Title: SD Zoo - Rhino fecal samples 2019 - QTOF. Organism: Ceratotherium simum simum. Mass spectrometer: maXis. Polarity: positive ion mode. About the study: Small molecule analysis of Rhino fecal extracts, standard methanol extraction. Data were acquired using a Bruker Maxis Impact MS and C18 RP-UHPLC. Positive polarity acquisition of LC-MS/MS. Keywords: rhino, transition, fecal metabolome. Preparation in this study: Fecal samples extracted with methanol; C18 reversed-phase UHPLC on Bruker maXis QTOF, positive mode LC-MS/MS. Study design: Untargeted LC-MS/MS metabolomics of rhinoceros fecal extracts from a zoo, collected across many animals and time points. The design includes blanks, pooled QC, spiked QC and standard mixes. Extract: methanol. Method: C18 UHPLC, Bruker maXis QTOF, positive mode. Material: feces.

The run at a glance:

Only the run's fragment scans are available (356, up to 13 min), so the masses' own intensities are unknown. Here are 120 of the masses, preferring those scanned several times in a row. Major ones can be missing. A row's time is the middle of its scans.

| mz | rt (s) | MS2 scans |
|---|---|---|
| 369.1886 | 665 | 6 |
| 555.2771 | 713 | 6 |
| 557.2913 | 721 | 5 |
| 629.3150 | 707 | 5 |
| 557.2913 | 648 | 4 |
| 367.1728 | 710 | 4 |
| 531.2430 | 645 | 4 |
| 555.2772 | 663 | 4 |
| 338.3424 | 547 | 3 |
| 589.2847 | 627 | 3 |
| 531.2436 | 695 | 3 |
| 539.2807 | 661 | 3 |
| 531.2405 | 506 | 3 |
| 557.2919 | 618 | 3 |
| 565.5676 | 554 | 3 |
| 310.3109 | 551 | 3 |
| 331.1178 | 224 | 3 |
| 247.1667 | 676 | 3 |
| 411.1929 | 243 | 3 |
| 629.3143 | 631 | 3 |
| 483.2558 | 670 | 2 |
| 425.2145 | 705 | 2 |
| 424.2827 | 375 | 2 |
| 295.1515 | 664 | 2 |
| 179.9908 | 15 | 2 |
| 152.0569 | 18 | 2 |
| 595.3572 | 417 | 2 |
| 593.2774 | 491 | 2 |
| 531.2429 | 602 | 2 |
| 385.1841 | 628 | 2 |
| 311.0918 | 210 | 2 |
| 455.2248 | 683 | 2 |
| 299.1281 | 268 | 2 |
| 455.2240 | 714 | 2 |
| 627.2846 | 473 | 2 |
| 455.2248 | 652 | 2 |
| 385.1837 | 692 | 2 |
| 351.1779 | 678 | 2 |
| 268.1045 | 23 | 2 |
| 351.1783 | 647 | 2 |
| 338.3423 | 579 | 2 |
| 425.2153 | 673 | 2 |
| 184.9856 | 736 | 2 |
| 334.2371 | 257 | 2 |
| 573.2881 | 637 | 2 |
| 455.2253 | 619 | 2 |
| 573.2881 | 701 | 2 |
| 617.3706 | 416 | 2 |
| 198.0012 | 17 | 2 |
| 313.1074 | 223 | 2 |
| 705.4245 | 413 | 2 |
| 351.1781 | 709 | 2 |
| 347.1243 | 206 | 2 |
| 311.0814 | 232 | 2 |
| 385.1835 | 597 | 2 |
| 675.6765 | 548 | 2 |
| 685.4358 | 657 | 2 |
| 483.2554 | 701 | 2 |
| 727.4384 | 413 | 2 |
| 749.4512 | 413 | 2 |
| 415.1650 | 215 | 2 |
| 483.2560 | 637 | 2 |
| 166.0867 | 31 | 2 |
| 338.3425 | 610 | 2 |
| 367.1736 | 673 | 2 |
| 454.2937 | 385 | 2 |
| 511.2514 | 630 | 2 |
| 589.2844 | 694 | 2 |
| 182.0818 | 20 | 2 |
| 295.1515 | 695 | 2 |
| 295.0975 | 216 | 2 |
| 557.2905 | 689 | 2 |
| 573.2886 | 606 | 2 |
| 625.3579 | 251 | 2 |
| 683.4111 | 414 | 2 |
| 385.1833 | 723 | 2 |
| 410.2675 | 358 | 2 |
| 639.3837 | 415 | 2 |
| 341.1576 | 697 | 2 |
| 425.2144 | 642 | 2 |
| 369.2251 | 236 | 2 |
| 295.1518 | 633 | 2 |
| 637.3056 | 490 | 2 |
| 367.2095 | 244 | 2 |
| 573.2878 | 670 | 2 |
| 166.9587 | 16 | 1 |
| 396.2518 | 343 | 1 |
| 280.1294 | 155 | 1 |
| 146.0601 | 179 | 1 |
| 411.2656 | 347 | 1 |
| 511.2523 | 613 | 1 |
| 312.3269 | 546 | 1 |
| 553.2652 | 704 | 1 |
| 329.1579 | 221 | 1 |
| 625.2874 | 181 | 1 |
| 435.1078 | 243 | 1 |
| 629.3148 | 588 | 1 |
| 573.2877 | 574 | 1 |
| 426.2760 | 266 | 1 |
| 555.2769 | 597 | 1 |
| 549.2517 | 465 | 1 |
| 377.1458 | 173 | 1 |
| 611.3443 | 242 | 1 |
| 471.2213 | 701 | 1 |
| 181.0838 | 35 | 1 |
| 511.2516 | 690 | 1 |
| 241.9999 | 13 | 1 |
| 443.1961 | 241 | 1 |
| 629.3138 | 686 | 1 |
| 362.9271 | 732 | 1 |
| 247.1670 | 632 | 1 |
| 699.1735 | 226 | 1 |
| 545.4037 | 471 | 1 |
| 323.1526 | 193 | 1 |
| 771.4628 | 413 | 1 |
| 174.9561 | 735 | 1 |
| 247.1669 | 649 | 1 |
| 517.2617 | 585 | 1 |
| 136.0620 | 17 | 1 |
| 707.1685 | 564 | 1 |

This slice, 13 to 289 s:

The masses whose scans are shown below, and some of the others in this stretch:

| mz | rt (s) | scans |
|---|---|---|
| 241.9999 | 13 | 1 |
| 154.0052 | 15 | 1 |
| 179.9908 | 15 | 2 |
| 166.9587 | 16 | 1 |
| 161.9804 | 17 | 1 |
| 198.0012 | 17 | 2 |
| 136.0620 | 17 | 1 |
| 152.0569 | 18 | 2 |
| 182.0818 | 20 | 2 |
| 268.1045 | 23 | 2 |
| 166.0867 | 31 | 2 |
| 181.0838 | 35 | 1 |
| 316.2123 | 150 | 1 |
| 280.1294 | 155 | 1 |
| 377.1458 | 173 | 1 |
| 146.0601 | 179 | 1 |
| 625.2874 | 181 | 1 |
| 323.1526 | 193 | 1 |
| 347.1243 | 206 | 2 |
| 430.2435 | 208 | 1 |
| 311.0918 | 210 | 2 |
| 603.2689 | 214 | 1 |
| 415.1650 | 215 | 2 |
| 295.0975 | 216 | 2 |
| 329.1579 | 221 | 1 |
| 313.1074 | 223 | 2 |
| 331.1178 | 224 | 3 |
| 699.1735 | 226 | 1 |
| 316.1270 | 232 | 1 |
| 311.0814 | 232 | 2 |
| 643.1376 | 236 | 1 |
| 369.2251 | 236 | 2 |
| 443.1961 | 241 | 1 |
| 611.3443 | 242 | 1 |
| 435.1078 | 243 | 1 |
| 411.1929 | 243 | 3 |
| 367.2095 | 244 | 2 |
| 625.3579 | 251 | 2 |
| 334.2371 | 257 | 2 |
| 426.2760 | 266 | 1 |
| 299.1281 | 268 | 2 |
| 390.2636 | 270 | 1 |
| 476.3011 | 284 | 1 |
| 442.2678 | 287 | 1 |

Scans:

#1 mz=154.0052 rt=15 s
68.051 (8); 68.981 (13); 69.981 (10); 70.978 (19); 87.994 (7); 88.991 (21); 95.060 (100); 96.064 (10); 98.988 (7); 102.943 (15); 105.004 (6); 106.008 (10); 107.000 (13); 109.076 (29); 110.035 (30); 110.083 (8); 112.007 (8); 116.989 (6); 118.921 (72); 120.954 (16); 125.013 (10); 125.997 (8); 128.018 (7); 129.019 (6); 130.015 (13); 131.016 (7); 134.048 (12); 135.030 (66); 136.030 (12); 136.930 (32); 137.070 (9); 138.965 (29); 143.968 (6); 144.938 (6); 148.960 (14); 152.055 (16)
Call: Unknown.

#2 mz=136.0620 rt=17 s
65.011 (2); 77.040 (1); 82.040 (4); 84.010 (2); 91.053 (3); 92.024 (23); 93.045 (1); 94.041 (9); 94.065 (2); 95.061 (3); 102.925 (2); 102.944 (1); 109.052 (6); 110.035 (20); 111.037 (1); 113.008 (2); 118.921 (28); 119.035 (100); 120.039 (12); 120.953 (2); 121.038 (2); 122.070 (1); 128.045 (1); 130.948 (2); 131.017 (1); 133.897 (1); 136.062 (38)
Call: Neutral losses: NH3 to 119.035. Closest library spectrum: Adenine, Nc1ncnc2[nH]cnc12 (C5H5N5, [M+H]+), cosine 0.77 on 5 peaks; too weak to name it.

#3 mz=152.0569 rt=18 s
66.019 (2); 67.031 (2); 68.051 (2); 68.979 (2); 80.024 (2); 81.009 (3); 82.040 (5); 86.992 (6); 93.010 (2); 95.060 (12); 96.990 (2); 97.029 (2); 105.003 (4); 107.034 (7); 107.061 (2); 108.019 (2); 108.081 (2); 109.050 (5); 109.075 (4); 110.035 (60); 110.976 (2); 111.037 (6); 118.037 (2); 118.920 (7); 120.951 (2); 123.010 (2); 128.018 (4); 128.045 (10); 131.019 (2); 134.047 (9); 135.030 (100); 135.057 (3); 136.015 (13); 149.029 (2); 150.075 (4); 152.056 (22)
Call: The ion is C5H6N5O+. Confidence 0.98. Class: Imidazopyrimidines. This scan alone may not settle the call.
Assigned peaks: 82.040 C3H4N3+ (loss of C2H2N2O) | 107.034 C4H3N4+ (loss of CH3NO) | 110.035 C4H4N3O+ (loss of CH2N2) | 134.047 C5H4N5+ (loss of H2O) | 135.030 C5H3N4O+ (loss of NH3) | 152.056 C5H6N5O+ precursor

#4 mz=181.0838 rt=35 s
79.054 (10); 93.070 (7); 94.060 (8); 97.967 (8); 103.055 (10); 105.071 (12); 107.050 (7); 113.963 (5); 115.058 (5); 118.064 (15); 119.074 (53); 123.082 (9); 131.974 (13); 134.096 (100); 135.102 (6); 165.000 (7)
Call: Low-mass fragments fit 107.050 C7H7O+, 93.070 C7H9+.

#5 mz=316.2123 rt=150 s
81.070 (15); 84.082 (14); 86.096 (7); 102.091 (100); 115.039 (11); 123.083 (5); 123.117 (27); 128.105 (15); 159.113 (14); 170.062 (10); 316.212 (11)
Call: Likely formula C16H29NO5 ([M+H]+, ion C16H30NO5+). Confidence 0.88. Class: Fatty Acyls.
Candidates for C16H29NO5 [M+H]+, with the chance of each: COC(=O)CCC(=O)OCCN1C(C)(C)CC(O)CC1(C)C 11% | CC1(C)CC(OC(=O)CCCC(=O)O)CC(C)(C)N1CCO (in silico) 3% | COC(=O)CCC(=O)OC1CC(C)(C)N(CCO)C(C)(C)C1 (in silico) 3% | none of these 83%
Assigned peaks: 81.070 C6H9+ | 84.082 C5H10N+ | 86.096 C5H12N+ | 102.091 C5H12NO+ | 115.039 C5H7O3+ | 123.117 C9H15+ | 316.212 C16H30NO5+ precursor

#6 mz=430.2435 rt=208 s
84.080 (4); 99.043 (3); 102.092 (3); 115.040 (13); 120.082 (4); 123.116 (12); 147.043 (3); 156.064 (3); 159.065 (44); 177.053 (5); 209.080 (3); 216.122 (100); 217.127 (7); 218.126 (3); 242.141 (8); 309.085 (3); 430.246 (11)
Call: [M+H]+ of C21H35NO8, probably COC(=O)CCC(=O)OCCN1C(C)(C)CC(OC(=O)CCC(=O)OC)CC1(C)C. Confidence 0.77.
Candidates for C21H35NO8 [M+H]+, with the chance of each: COC(=O)CCC(=O)OCCN1C(C)(C)CC(OC(=O)CCC(=O)OC)CC1(C)C 77% | none of these 23%
Assigned peaks: 115.040 C5H7O3+ (piece *C(=O)CCC(=O)OC) | 123.116 C9H15+ | 159.065 C7H11O4+ (piece *CCOC(=O)CCC(=O)OC) | 177.053 C10H9O3+ | 216.122 C10H18NO4+ | 430.246 C21H36NO8+ precursor

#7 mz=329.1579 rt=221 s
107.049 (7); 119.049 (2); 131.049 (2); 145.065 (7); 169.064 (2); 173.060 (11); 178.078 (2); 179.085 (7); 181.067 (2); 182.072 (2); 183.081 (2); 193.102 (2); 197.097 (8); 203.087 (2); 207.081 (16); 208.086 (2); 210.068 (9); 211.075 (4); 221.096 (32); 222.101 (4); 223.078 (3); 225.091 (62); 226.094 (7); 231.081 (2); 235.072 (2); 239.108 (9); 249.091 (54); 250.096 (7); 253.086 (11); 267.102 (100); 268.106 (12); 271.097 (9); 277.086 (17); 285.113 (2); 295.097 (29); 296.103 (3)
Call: Likely metal adduct ion. Confidence 0.61.

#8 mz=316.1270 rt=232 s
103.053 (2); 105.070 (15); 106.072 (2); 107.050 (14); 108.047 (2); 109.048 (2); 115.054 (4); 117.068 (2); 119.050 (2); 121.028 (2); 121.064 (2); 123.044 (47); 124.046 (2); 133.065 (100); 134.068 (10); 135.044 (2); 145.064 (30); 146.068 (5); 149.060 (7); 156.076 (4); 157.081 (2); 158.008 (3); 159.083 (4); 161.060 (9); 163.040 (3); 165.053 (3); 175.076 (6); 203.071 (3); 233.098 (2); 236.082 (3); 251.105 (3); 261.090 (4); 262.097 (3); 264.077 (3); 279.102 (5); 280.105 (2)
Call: Low-mass fragments fit 107.050 C7H7O+, 105.070 C8H9+. Candidate ion formulas, none certain: C16H18N3O4+ 0.08.

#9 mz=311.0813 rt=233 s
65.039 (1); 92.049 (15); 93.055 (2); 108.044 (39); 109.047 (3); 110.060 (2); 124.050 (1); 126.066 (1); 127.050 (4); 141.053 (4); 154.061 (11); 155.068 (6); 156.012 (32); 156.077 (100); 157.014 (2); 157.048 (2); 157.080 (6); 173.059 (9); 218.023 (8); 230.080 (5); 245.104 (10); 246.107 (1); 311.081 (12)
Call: [M+H]+ of C12H14N4O4S, probably Sulfadimethoxine, COc1cc(NS(=O)(=O)c2ccc(N)cc2)nc(OC)n1. Confidence 0.79. Class: Benzene and substituted derivatives.
Candidates for C12H14N4O4S [M+H]+, with the chance of each: Sulfadimethoxine, COc1cc(NS(=O)(=O)c2ccc(N)cc2)nc(OC)n1 79% | sulphamoprine, COc1cc(OC)nc(NS(=O)(=O)c2ccc(N)cc2)n1 9% | Sulfadoxine, COc1ncnc(NS(=O)(=O)c2ccc(N)cc2)c1OC 5% | none of these 7%
Assigned peaks: 92.049 C6H6N+ (piece *c1ccc(N)cc1) | 108.044 C6H6NO+ | 127.050 C5H7N2O2+ | 154.061 C6H8N3O2+ (piece *Nc1cc(OC)nc(OC)n1) | 156.012 C6H6NO2S+ (piece *S(=O)(=O)c1ccc(N)cc1) | 156.077 C6H10N3O2+ (piece *Nc1cc(OC)nc(OC)n1) | 218.023 C6H8N3O4S+ (piece *S(=O)(=O)Nc1cc(OC)nc(OC)n1) | 245.104 C12H13N4O2+ (loss of H2O2S) | 311.081 C12H15N4O4S+ precursor

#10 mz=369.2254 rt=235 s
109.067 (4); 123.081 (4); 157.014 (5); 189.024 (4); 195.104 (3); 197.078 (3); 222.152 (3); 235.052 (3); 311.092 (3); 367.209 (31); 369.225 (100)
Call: Ion formula probably C18H34NaO6+. This scan alone may not settle the call.

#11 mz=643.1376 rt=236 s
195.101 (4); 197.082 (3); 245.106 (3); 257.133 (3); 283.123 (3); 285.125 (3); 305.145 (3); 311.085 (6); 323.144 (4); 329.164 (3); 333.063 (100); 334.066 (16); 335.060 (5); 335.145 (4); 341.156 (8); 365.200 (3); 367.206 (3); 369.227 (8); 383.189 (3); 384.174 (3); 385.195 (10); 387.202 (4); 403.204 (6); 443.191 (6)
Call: Comes out with scan 9, and together they fit one molecule, C12H14N4O4S, as [M+H]+ there and [2M+Na]+ here. That would make the ion C24H28N8NaO8S2+.

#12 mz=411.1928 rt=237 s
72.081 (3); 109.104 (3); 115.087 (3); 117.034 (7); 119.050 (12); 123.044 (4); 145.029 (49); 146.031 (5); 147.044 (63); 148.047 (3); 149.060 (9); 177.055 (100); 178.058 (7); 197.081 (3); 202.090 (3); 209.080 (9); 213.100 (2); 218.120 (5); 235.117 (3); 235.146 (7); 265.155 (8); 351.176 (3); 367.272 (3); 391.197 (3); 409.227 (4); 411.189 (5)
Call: [M+H]+ of C23H26N2O5, probably COc1cc(C=CC(=O)NCCCCNC(=O)C=Cc2ccc(O)cc2)ccc1O. Confidence 0.72. Class: Cinnamic acids and derivatives.
Candidates for C23H26N2O5 [M+H]+, with the chance of each: COc1cc(C=CC(=O)NCCCCNC(=O)C=Cc2ccc(O)cc2)ccc1O 72% | Coumaroyl feruloylputrescine, COc1cc(C=CC(=O)N(CCCCN)C(=O)C=Cc2ccc(O)cc2)ccc1O 4% | none of these 24%
Assigned peaks: 117.034 C8H5O+ | 119.050 C8H7O+ (piece *C=Cc1ccc(O)cc1) | 145.029 C9H5O2+ | 147.044 C9H7O2+ coumaroyl acylium | 149.060 C9H9O2+ | 177.055 C10H9O3+ feruloyl acylium | 235.146 C18H19+ | 265.155 C14H21N2O3+ | 411.189 C23H27N2O5+ precursor

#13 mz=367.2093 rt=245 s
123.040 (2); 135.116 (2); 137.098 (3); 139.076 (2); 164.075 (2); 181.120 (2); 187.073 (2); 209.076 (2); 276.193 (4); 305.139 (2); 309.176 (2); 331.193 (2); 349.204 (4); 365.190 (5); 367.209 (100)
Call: Ion formula probably C18H32NaO6+.

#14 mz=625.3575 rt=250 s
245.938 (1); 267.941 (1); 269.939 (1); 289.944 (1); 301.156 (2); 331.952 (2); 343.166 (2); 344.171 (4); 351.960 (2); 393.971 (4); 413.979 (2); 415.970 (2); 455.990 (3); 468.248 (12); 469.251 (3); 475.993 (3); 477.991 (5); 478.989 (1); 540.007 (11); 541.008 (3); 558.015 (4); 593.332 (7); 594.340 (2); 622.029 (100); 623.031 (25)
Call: The ion is C34H49N4O7+. This scan alone may not settle the call. Some main peaks are unassigned, so the spectrum may be mixed.

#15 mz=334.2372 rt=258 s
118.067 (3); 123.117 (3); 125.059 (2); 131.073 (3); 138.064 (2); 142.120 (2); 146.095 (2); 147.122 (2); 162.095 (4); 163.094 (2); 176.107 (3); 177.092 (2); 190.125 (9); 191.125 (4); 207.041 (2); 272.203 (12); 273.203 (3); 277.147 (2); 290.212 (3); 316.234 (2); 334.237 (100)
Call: Ion formula probably C20H32NO3+.

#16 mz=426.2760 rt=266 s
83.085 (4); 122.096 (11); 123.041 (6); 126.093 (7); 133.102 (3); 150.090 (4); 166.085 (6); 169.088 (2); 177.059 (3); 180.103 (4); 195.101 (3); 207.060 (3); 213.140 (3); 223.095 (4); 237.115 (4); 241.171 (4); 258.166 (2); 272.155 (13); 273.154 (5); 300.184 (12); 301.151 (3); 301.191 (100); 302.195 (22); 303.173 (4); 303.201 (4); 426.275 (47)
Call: Ion formula probably C25H36N3O3+. Confidence 0.69.
Assigned peaks: 83.085 C6H11+ | 122.096 C8H12N+ | 166.085 C9H12NO2+ | 180.103 C10H14NO2+ | 301.191 C18H25N2O2+ | 426.275 C25H36N3O3+ precursor

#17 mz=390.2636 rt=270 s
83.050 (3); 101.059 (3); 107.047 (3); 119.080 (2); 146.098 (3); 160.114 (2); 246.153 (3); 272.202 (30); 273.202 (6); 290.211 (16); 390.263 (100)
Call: Likely formula C23H35NO4 ([M+H]+, ion C23H36NO4+). Confidence 0.78.
Assigned peaks: 83.050 C5H7O+ | 101.059 C5H9O2+ | 146.098 C10H12N+ | 272.202 C18H26NO+ | 290.211 C18H28NO2+ | 390.263 C23H36NO4+ precursor

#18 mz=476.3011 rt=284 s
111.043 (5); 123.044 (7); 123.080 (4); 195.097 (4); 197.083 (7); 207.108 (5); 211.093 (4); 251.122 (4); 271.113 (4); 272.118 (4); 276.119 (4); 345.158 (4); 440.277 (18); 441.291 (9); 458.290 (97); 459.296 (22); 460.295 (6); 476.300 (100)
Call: Likely formula C27H41NO6 ([M+H]+, ion C27H42NO6+). Confidence 0.87.
Assigned peaks: 111.043 C6H7O2+ | 440.277 C27H38NO4+ (loss of 2 H2O) | 458.290 C27H40NO5+ (loss of H2O) | 476.300 C27H42NO6+ precursor

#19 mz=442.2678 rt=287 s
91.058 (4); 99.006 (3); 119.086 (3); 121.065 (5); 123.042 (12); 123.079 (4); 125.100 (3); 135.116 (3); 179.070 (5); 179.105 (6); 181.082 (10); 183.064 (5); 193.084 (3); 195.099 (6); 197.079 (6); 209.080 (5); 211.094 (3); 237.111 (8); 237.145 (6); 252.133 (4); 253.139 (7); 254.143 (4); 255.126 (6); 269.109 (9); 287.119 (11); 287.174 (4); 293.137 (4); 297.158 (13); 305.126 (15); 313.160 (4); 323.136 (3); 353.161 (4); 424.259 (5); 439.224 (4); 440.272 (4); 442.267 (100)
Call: Neutral losses: H2O to 424.259. Low-mass fragments fit 119.086 C9H11+.

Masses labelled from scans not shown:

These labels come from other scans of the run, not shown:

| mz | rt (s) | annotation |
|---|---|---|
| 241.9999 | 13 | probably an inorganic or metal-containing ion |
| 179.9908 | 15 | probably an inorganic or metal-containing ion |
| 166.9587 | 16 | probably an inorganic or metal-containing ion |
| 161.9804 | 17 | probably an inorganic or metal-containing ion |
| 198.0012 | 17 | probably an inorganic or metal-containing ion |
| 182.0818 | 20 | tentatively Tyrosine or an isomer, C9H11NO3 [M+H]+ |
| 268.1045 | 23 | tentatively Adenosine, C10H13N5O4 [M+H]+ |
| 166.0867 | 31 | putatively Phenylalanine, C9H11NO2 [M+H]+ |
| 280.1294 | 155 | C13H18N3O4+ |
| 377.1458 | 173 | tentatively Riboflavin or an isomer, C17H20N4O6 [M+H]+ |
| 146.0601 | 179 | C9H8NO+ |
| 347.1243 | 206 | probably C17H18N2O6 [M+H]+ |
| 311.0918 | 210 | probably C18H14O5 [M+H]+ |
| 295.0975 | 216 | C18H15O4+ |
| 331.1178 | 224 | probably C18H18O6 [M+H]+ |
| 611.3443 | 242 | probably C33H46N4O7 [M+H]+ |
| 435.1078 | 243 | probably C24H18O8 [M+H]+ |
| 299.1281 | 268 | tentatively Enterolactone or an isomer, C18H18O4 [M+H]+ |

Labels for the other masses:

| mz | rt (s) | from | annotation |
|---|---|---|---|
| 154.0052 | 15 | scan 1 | unknown |
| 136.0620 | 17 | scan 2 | unknown |
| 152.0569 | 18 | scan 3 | probably C5H6N5O+ |
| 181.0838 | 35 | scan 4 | unknown |
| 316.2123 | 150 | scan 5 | probably C16H29NO5 [M+H]+ |
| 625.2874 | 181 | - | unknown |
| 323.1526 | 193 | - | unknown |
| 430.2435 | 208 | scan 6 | likely COC(=O)CCC(=O)OCCN1C(C)(C)CC(OC(=O)CCC(=O)OC)CC1(C)C, C21H35NO8 [M+H]+, usually a lab contaminant |
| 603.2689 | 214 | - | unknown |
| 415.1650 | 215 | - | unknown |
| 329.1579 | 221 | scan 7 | probably a metal adduct ion |
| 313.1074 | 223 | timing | probably [M+H-H2O]+ of the molecule that gives 331.1178 (C18H18O6) |
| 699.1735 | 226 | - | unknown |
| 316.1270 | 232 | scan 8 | unknown |
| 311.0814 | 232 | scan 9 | likely Sulfadimethoxine, C12H14N4O4S [M+H]+, often an added standard |
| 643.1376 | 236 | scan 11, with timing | probably [2M+Na]+ of the molecule that gives 311.0814 (likely Sulfadimethoxine), often an added standard |
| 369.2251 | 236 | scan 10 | tentatively C18H34NaO6+ |
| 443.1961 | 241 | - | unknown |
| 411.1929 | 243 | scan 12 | likely COc1cc(C=CC(=O)NCCCCNC(=O)C=Cc2ccc(O)cc2)ccc1O, C23H26N2O5 [M+H]+ |
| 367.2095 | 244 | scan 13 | tentatively C18H32NaO6+ |
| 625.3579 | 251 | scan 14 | probably C34H49N4O7+ (the spectrum may be mixed) |
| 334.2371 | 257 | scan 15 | tentatively C20H32NO3+ |
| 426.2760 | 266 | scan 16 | tentatively C25H36N3O3+ |
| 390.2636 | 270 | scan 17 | probably C23H35NO4 [M+H]+ |
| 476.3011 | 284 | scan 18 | probably C27H41NO6 [M+H]+ |
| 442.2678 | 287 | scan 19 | unknown |

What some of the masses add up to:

- At 224 s, 2 masses probably come from one molecule, C18H18O6: 331.1178 [M+H]+ and 313.1074 [M+H-H2O]+.
- At 232 s, 2 masses probably come from one molecule, likely Sulfadimethoxine (C12H14N4O4S), often an added standard: 311.0814 [M+H]+ and 643.1376 [2M+Na]+.